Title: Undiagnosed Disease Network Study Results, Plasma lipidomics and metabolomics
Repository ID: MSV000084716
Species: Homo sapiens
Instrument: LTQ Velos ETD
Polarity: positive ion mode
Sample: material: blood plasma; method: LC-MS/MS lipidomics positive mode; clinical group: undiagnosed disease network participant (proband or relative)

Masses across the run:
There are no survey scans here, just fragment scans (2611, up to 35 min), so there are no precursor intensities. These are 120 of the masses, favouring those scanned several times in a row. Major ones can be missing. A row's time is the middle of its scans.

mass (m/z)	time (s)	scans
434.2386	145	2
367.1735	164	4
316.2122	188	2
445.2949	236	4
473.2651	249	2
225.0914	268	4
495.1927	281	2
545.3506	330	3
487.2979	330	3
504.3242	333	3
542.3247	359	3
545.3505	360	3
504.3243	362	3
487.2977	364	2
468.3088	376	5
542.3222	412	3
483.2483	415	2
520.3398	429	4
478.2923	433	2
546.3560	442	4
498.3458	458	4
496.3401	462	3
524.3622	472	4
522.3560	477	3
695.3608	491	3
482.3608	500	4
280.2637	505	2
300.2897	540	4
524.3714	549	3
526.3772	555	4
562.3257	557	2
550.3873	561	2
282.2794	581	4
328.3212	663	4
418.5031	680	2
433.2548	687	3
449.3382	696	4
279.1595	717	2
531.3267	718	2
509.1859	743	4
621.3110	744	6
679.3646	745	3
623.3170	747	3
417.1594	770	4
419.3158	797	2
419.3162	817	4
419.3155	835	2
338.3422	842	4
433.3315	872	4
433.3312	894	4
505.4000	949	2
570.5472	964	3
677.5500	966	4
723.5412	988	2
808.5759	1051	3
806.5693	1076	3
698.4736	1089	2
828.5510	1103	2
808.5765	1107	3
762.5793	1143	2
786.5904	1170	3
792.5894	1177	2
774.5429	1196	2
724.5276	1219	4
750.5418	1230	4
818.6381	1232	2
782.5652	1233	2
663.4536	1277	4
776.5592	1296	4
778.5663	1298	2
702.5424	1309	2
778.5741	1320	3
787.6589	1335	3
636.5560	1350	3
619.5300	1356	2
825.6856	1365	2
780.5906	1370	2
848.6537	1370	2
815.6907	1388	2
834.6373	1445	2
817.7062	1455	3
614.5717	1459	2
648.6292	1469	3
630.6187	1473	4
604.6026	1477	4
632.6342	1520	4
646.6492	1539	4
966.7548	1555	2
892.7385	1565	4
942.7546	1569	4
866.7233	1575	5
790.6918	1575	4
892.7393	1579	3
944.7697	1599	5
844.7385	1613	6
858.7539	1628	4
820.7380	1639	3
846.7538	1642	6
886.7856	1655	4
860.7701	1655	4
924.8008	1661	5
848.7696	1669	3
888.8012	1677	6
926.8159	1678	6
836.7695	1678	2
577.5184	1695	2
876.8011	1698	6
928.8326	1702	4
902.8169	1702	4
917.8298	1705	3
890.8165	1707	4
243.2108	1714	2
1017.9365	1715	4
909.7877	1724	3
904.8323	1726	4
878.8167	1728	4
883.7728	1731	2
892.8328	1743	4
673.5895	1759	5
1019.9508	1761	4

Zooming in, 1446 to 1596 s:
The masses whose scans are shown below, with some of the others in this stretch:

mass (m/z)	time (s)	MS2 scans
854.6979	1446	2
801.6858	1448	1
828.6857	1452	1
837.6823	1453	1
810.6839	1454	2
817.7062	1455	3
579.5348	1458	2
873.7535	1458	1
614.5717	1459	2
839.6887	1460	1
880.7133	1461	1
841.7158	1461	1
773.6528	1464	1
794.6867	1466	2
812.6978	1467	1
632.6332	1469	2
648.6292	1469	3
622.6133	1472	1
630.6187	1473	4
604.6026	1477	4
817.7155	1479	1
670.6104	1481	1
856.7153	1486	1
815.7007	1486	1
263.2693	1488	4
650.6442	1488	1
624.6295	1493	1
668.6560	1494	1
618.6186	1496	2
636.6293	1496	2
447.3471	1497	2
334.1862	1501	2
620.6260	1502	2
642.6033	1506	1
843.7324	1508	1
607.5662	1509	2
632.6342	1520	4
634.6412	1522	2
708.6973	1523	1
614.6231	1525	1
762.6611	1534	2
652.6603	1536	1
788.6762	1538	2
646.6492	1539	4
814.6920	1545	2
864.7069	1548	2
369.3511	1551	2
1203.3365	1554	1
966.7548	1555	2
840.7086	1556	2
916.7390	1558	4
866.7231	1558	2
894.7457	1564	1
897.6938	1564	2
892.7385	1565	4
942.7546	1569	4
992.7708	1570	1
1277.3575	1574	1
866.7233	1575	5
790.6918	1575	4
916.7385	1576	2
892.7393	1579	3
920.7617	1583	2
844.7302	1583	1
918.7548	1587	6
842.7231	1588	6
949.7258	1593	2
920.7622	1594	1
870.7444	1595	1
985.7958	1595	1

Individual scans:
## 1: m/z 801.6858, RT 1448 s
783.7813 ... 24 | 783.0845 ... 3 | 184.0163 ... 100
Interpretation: Tentative composition C46H94N2O6P+. A better scan would help confirm this. Confidence 0.80.
Peak formulas, by exact mass:
  184.0163 = C7H7NO3P+

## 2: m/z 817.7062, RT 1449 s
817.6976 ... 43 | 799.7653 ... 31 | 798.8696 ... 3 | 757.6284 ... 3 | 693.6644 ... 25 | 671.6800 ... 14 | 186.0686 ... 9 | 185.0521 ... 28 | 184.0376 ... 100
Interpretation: Tentatively the lipid SM 42:1;O2 (C47H95N2O6P, [M+H]+). The selected precursor is its M+2 isotope peak. Confidence 0.51.

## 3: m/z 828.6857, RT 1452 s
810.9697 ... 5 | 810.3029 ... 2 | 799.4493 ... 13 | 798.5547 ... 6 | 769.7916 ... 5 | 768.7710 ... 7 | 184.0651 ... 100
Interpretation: The ion is C48H95NO7P+. A better scan would help confirm this. Confidence 0.98.

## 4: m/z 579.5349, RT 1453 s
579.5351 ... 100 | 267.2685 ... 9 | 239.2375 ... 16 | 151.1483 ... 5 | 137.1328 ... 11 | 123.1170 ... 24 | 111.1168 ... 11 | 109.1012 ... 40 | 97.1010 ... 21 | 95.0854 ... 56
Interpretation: Tentative composition C37H71O4+.
Peak formulas, by exact mass:
  579.5351 = precursor
  267.2685 = C18H35O+
  239.2375 = C16H31O+
  151.1483 = C11H19+
  137.1328 = C10H17+
  123.1170 = C9H15+
  111.1168 = C8H15+
  109.1012 = C8H13+
  97.1010 = C7H13+
  95.0854 = C7H11+

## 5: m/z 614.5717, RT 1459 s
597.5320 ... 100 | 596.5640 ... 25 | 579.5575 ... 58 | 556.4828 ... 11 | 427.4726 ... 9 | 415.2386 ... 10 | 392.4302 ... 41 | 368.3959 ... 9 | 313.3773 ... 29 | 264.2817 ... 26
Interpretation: Tentative composition C37H76NO5+.

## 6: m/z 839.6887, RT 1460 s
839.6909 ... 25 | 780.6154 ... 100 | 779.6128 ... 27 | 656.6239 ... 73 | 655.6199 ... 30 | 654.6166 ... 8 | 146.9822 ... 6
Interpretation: Tentatively the lipid SM 42:1;O2 (C47H95N2O6P, [M+Na]+). The selected precursor is its M+2 isotope peak. Confidence 0.52.

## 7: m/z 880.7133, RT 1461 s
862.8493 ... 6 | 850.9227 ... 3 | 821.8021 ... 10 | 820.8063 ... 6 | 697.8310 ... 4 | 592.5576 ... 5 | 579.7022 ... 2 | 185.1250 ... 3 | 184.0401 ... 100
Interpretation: Probably PC O-44:4, C52H98NO7P, as [M+H]+. A better scan would help confirm this. Confidence 0.77.
Peak formulas, by exact mass:
  184.0401 = C11H6NO2+

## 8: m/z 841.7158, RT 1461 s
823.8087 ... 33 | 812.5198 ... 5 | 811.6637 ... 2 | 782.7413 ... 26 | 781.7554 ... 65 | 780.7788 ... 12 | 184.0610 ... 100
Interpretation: Tentative composition C49H98N2O6P+. A better scan would help confirm this.

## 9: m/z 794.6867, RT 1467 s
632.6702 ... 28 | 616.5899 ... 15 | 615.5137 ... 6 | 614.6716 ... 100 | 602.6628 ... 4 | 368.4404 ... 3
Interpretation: C48H92NO7+; most likely C48H93NO8 as [M+H-H2O]+. No structure assigned. A better scan would help confirm this. Confidence 0.91.
Peak formulas, by exact mass:
  632.6702 = C43H86NO+
  616.5899 = C37H78NO5+
  602.6628 = C42H84N+

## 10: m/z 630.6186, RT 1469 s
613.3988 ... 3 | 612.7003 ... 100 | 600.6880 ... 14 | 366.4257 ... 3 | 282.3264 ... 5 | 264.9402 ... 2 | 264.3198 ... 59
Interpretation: Tentative composition C42H80NO2+. A better scan would help confirm this. Much of the strong signal is not assigned to this ion.

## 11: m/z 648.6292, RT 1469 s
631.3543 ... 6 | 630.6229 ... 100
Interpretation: Tentative composition C42H82NO3+.

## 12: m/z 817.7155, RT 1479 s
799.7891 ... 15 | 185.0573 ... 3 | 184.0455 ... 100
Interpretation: Tentative composition C47H98N2O6P+. A better scan would help confirm this.

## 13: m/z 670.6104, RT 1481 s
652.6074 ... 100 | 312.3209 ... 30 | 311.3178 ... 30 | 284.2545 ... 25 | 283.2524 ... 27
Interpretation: Tentative composition C42H81NNaO3+. Another ion of the same compound would help confirm this.

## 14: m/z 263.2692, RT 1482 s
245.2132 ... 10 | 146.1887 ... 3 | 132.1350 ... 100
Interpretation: Tentative composition C14H35N2O2+. A better scan would help confirm this.

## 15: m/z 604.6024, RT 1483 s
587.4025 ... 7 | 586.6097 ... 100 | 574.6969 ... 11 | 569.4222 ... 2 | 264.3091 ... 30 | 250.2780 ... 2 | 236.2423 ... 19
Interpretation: Tentative composition C40H78NO2+. Much of the strong signal is not assigned to this ion.

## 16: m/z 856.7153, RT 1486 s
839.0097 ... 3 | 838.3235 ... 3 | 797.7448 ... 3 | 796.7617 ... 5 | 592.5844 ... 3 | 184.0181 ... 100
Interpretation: Tentative composition C50H99NO7P+. A better scan would help confirm this. Much of the strong signal is not assigned to this ion.

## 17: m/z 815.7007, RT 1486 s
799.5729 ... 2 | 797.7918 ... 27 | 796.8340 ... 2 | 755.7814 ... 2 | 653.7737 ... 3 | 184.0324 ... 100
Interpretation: Tentative composition C47H96N2O6P+.

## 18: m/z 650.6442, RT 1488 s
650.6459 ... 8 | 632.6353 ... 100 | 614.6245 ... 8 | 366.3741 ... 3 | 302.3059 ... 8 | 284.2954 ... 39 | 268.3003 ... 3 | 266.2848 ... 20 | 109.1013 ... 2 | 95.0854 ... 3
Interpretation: Tentatively the lipid Cer 42:1;O2 (C42H83NO3, [M+H]+). Confidence 0.67.
Peak formulas, by exact mass:
  650.6459 = precursor
  632.6353 = C42H82NO2+
  614.6245 = C42H80NO+
  302.3059 = C18H40NO2+
  284.2954 = C18H38NO+
  266.2848 = C18H36N+

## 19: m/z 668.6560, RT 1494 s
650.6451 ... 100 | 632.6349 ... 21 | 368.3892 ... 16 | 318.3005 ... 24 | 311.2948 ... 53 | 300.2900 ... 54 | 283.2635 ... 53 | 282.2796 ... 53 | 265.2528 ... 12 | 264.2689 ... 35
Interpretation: Probably Cer 42:0;O3, C42H85NO4, as [M+H]+. Confidence 0.75.
Peak formulas, by exact mass:
  650.6451 = C42H84NO3+
  632.6349 = C42H82NO2+
  368.3892 = C24H50NO+
  318.3005 = C18H40NO3+
  311.2948 = C20H39O2+
  300.2900 = C18H38NO2+
  283.2635 = C18H35O2+
  282.2796 = C18H36NO+
  265.2528 = C18H33O+
  264.2689 = C18H34N+

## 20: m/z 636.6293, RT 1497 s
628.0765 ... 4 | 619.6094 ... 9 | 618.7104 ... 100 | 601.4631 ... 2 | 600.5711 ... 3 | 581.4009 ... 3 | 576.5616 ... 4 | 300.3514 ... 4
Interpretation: Tentative composition C41H82NO3+. A better scan would help confirm this.

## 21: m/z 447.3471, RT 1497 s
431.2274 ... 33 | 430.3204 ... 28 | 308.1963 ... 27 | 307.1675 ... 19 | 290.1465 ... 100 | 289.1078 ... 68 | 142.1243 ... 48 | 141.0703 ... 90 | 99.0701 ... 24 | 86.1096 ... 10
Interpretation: Tentative composition C28H47O4+. A better scan would help confirm this. Much of the strong signal is not assigned to this ion.

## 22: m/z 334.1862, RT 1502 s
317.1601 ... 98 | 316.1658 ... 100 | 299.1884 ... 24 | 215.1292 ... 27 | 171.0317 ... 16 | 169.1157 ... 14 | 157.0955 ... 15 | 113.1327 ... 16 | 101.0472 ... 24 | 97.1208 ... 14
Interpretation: Mass differences fit NH3 to 317.1601. Fragments with one fitting formula: 113.1327 C8H17+.

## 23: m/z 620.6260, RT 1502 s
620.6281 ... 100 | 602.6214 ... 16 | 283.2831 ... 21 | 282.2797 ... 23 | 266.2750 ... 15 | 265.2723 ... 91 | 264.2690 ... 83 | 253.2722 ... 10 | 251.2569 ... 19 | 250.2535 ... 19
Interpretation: Tentative composition C41H80NO2+. The selected precursor is its M+2 isotope peak.

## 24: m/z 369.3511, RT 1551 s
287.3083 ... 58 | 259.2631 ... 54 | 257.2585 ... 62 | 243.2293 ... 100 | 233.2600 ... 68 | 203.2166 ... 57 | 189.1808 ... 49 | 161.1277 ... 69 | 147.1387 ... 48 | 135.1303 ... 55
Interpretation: Tentative composition C27H45+. A better scan would help confirm this.

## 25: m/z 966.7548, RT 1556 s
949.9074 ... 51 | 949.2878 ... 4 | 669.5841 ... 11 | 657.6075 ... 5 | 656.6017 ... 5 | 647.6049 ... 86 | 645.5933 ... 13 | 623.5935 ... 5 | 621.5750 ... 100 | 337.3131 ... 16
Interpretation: Tentative composition C63H100NO6+.

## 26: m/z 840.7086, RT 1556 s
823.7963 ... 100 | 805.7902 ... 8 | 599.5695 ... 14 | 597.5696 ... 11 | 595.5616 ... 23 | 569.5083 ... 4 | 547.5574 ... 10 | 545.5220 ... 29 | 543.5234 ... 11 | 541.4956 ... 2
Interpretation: Tentative composition C53H94NO6+. A better scan would help confirm this. Much of the strong signal is not assigned to this ion.

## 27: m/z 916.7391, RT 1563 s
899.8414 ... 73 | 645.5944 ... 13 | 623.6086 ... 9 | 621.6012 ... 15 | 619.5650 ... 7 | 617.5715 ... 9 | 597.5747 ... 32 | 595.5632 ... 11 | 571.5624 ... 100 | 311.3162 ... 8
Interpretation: Tentative composition C59H98NO6+.

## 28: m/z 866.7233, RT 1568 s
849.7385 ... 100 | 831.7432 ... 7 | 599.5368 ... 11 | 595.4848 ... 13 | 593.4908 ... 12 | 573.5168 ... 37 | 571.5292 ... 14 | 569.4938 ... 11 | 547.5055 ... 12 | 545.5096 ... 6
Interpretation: The ion is C55H96NO6+. A better scan would help confirm this.

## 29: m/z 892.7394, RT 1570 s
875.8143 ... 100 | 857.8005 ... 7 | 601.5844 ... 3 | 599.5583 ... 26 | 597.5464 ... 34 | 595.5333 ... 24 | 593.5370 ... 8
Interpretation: Tentative composition C57H98NO6+. Much of the strong signal is not assigned to this ion.

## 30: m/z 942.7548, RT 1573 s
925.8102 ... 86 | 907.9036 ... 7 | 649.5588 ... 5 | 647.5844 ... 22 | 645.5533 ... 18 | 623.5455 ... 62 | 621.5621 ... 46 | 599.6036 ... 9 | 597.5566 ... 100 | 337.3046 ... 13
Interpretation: Tentative composition C61H100NO6+.

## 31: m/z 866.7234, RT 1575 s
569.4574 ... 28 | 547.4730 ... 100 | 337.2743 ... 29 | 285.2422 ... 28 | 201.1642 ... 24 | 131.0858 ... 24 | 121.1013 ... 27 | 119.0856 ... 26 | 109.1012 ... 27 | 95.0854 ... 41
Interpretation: triacylglycerol; TG 52:7; C55H92O6; [M+NH4]+.
Peak formulas, by exact mass:
  569.4574 = C37H61O4+
  547.4730 = C35H63O4+
  337.2743 = C21H37O3+
  285.2422 = C17H33O3+
  201.1642 = C15H21+
  131.0858 = C10H11+
  121.1013 = C9H13+
  119.0856 = C9H11+
  109.1012 = C8H13+
  95.0854 = C7H11+

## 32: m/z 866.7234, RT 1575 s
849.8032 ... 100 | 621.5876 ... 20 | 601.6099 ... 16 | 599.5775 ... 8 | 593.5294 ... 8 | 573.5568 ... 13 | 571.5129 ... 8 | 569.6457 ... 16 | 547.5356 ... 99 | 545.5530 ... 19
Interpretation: Tentative composition C55H96NO6+.

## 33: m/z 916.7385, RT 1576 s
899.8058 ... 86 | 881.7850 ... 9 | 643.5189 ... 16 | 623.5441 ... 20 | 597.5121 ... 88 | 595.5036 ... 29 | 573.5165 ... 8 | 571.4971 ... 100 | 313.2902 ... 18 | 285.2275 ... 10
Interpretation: Tentative composition C59H98NO6+. Confidence 0.79.
Peak formulas, by exact mass:
  643.5189 = C40H69NO5+•
  623.5441 = C45H69N+•
  571.4971 = C37H65NO3+•
  313.2902 = C23H37+

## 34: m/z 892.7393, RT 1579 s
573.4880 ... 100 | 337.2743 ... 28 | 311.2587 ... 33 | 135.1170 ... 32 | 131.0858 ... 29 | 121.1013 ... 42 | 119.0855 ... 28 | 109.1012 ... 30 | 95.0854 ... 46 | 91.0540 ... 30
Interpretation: Lipid: TG 54:8 (C57H94O6, [M+NH4]+). Sum composition; the individual chains are not resolved.
Peak formulas, by exact mass:
  573.4880 = C37H65O4+
  337.2743 = C21H37O3+
  311.2587 = C19H35O3+
  135.1170 = C10H15+
  131.0858 = C10H11+
  121.1013 = C9H13+
  119.0855 = C9H11+
  109.1012 = C8H13+
  95.0854 = C7H11+
  91.0540 = C7H7+

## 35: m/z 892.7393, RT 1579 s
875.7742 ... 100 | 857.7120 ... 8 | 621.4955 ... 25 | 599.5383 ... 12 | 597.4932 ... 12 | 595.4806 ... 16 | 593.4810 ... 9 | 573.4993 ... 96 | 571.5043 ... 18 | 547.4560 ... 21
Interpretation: Tentative composition C57H98NO6+.

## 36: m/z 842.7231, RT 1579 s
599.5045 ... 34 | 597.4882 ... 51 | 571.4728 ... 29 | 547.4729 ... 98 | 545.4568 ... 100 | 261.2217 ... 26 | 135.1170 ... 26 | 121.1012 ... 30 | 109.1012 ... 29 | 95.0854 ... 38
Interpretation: Level 3: TG 50:5 | C53H92O6 | [M+NH4]+.
Peak formulas, by exact mass:
  599.5045 = C39H67O4+
  597.4882 = C39H65O4+
  571.4728 = C37H63O4+
  547.4729 = C35H63O4+
  545.4568 = C35H61O4+
  261.2217 = C18H29O+
  135.1170 = C10H15+
  121.1012 = C9H13+
  109.1012 = C8H13+
  95.0854 = C7H11+

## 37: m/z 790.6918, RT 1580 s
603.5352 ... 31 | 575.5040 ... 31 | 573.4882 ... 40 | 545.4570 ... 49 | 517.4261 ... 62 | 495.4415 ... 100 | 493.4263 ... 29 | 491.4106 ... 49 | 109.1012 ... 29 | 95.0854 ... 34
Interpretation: triacylglycerol; TG 46:3; C49H88O6; [M+NH4]+. Sum composition; the individual chains are not resolved.
Peak formulas, by exact mass:
  603.5352 = C39H71O4+
  575.5040 = C37H67O4+
  573.4882 = C37H65O4+
  545.4570 = C35H61O4+
  517.4261 = C33H57O4+
  495.4415 = C31H59O4+
  493.4263 = C31H57O4+
  491.4106 = C31H55O4+
  109.1012 = C8H13+
  95.0854 = C7H11+

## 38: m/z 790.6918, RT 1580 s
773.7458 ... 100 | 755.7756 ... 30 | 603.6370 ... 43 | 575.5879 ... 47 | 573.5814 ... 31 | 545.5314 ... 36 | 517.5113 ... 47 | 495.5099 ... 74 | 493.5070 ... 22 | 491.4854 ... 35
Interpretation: The ion is C49H92NO6+. A better scan would help confirm this.

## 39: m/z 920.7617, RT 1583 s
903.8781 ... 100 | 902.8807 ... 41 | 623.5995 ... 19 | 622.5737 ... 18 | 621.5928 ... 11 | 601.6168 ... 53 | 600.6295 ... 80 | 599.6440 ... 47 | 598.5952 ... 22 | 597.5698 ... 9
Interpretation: Tentative composition C59H100NO6+. The selected precursor is its M+2 isotope peak.

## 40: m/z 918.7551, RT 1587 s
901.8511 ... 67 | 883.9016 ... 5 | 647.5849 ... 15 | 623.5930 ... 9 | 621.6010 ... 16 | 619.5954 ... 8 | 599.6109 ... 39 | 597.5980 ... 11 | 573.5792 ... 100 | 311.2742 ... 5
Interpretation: Tentative composition C59H100NO6+.

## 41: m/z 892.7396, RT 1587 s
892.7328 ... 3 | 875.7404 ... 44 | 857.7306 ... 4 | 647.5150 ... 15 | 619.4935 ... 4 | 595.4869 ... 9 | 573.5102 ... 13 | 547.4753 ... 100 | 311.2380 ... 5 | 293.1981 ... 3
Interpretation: The ion is C57H98NO6+. Confidence 0.92.
Peak formulas, by exact mass:
  892.7328 = precursor
  875.7404 = C57H97NO5+•
  647.5150 = C39H69NO6+•
  573.5102 = C34H69O6+
  547.4753 = C38H61NO+•
  311.2380 = C22H31O+

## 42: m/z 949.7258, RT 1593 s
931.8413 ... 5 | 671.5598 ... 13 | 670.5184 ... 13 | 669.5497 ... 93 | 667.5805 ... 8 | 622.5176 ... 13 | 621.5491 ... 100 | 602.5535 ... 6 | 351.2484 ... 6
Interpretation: The ion is C61H98NaO6+. A better scan would help confirm this.

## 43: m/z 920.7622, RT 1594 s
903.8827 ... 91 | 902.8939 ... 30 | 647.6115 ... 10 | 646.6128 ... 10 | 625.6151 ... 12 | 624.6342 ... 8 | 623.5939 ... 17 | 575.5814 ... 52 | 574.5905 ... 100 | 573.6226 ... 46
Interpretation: Tentative composition C59H100NO6+. The selected precursor is its M+2 isotope peak.

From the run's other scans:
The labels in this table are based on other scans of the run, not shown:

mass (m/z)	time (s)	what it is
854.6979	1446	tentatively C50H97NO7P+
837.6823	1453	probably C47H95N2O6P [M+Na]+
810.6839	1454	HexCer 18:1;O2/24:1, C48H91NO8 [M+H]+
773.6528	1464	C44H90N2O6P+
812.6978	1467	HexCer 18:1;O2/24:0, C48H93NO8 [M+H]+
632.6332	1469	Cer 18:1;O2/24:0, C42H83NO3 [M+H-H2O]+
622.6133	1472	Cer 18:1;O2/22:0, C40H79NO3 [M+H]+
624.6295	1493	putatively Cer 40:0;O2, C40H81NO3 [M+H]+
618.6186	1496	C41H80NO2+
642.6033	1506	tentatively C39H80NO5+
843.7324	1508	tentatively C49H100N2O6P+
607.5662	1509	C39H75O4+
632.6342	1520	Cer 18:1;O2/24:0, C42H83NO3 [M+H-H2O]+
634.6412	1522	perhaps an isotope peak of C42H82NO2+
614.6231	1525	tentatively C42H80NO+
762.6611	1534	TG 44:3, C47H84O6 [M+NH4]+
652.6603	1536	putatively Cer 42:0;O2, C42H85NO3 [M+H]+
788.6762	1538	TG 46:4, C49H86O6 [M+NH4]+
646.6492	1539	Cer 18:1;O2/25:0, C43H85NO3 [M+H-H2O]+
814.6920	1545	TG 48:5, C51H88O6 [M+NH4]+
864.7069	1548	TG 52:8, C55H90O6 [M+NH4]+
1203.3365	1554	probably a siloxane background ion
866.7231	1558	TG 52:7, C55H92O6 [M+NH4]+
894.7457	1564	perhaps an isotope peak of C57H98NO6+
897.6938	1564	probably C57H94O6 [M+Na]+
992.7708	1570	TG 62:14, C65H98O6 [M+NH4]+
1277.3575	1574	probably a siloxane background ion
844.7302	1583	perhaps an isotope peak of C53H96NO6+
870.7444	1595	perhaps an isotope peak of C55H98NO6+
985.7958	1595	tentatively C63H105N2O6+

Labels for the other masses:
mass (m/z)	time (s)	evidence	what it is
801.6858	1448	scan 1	tentatively C46H94N2O6P+
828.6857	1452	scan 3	probably C48H95NO7P+
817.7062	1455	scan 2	perhaps an isotope peak of C47H96N2O6P+
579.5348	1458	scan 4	tentatively C37H71O4+
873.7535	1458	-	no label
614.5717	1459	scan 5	tentatively C37H76NO5+
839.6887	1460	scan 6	perhaps an isotope peak of C47H95N2NaO6P+
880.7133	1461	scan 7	likely PC O-44:4, C52H98NO7P [M+H]+
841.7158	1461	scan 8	tentatively C49H98N2O6P+
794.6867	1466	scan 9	probably C48H93NO8 [M+H-H2O]+
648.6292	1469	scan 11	tentatively C42H82NO3+
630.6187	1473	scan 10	tentatively C42H80NO2+ (the spectrum may be mixed)
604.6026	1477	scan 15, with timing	probably [M+H-H2O]+ of the molecule that gives 622.6133 (Cer 18:1;O2/22:0)
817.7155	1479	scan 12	tentatively C47H98N2O6P+
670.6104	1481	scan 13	tentatively C42H81NNaO3+
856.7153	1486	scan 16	tentatively C50H99NO7P+ (the spectrum may be mixed)
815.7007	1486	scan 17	tentatively C47H96N2O6P+
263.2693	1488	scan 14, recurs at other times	tentatively C14H35N2O2+ (perhaps background, or a peak's tail)
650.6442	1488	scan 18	tentatively Cer 42:1;O2, C42H83NO3 [M+H]+
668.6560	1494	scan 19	likely Cer 42:0;O3, C42H85NO4 [M+H]+
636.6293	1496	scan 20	tentatively C41H82NO3+
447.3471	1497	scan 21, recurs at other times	tentatively C28H47O4+ (the spectrum may be mixed) (perhaps background, or a peak's tail)
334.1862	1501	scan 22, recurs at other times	no label (perhaps background, or a peak's tail)
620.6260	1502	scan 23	perhaps an isotope peak of C41H80NO2+
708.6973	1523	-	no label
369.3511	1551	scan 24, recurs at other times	tentatively C27H45+ (perhaps background, or a peak's tail)
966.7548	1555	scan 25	tentatively C63H100NO6+
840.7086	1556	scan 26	tentatively C53H94NO6+ (the spectrum may be mixed)
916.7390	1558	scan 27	tentatively C59H98NO6+
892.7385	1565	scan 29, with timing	probably [M+NH4]+ of the molecule that gives 897.6938 (C57H94O6)
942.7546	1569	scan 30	tentatively C61H100NO6+
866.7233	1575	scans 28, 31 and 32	TG 52:7, C55H92O6 [M+NH4]+
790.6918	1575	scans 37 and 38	TG 46:3, C49H88O6 [M+NH4]+
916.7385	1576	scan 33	tentatively C59H98NO6+
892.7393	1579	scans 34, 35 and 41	TG 54:8, C57H94O6 [M+NH4]+
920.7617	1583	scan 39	perhaps an isotope peak of C59H100NO6+
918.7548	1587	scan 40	tentatively C59H100NO6+
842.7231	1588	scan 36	TG 50:5, C53H92O6 [M+NH4]+
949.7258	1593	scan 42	probably C61H98NaO6+
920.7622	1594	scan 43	perhaps an isotope peak of C59H100NO6+

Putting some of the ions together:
- At 1472 s, 2 masses probably come from one molecule, Cer 18:1;O2/22:0 (C40H79NO3): 622.6133 [M+H]+ and 604.6026 [M+H-H2O]+.
- At 1564 s, 2 masses probably come from one molecule, C57H94O6: 897.6938 [M+Na]+ and 892.7385 [M+NH4]+.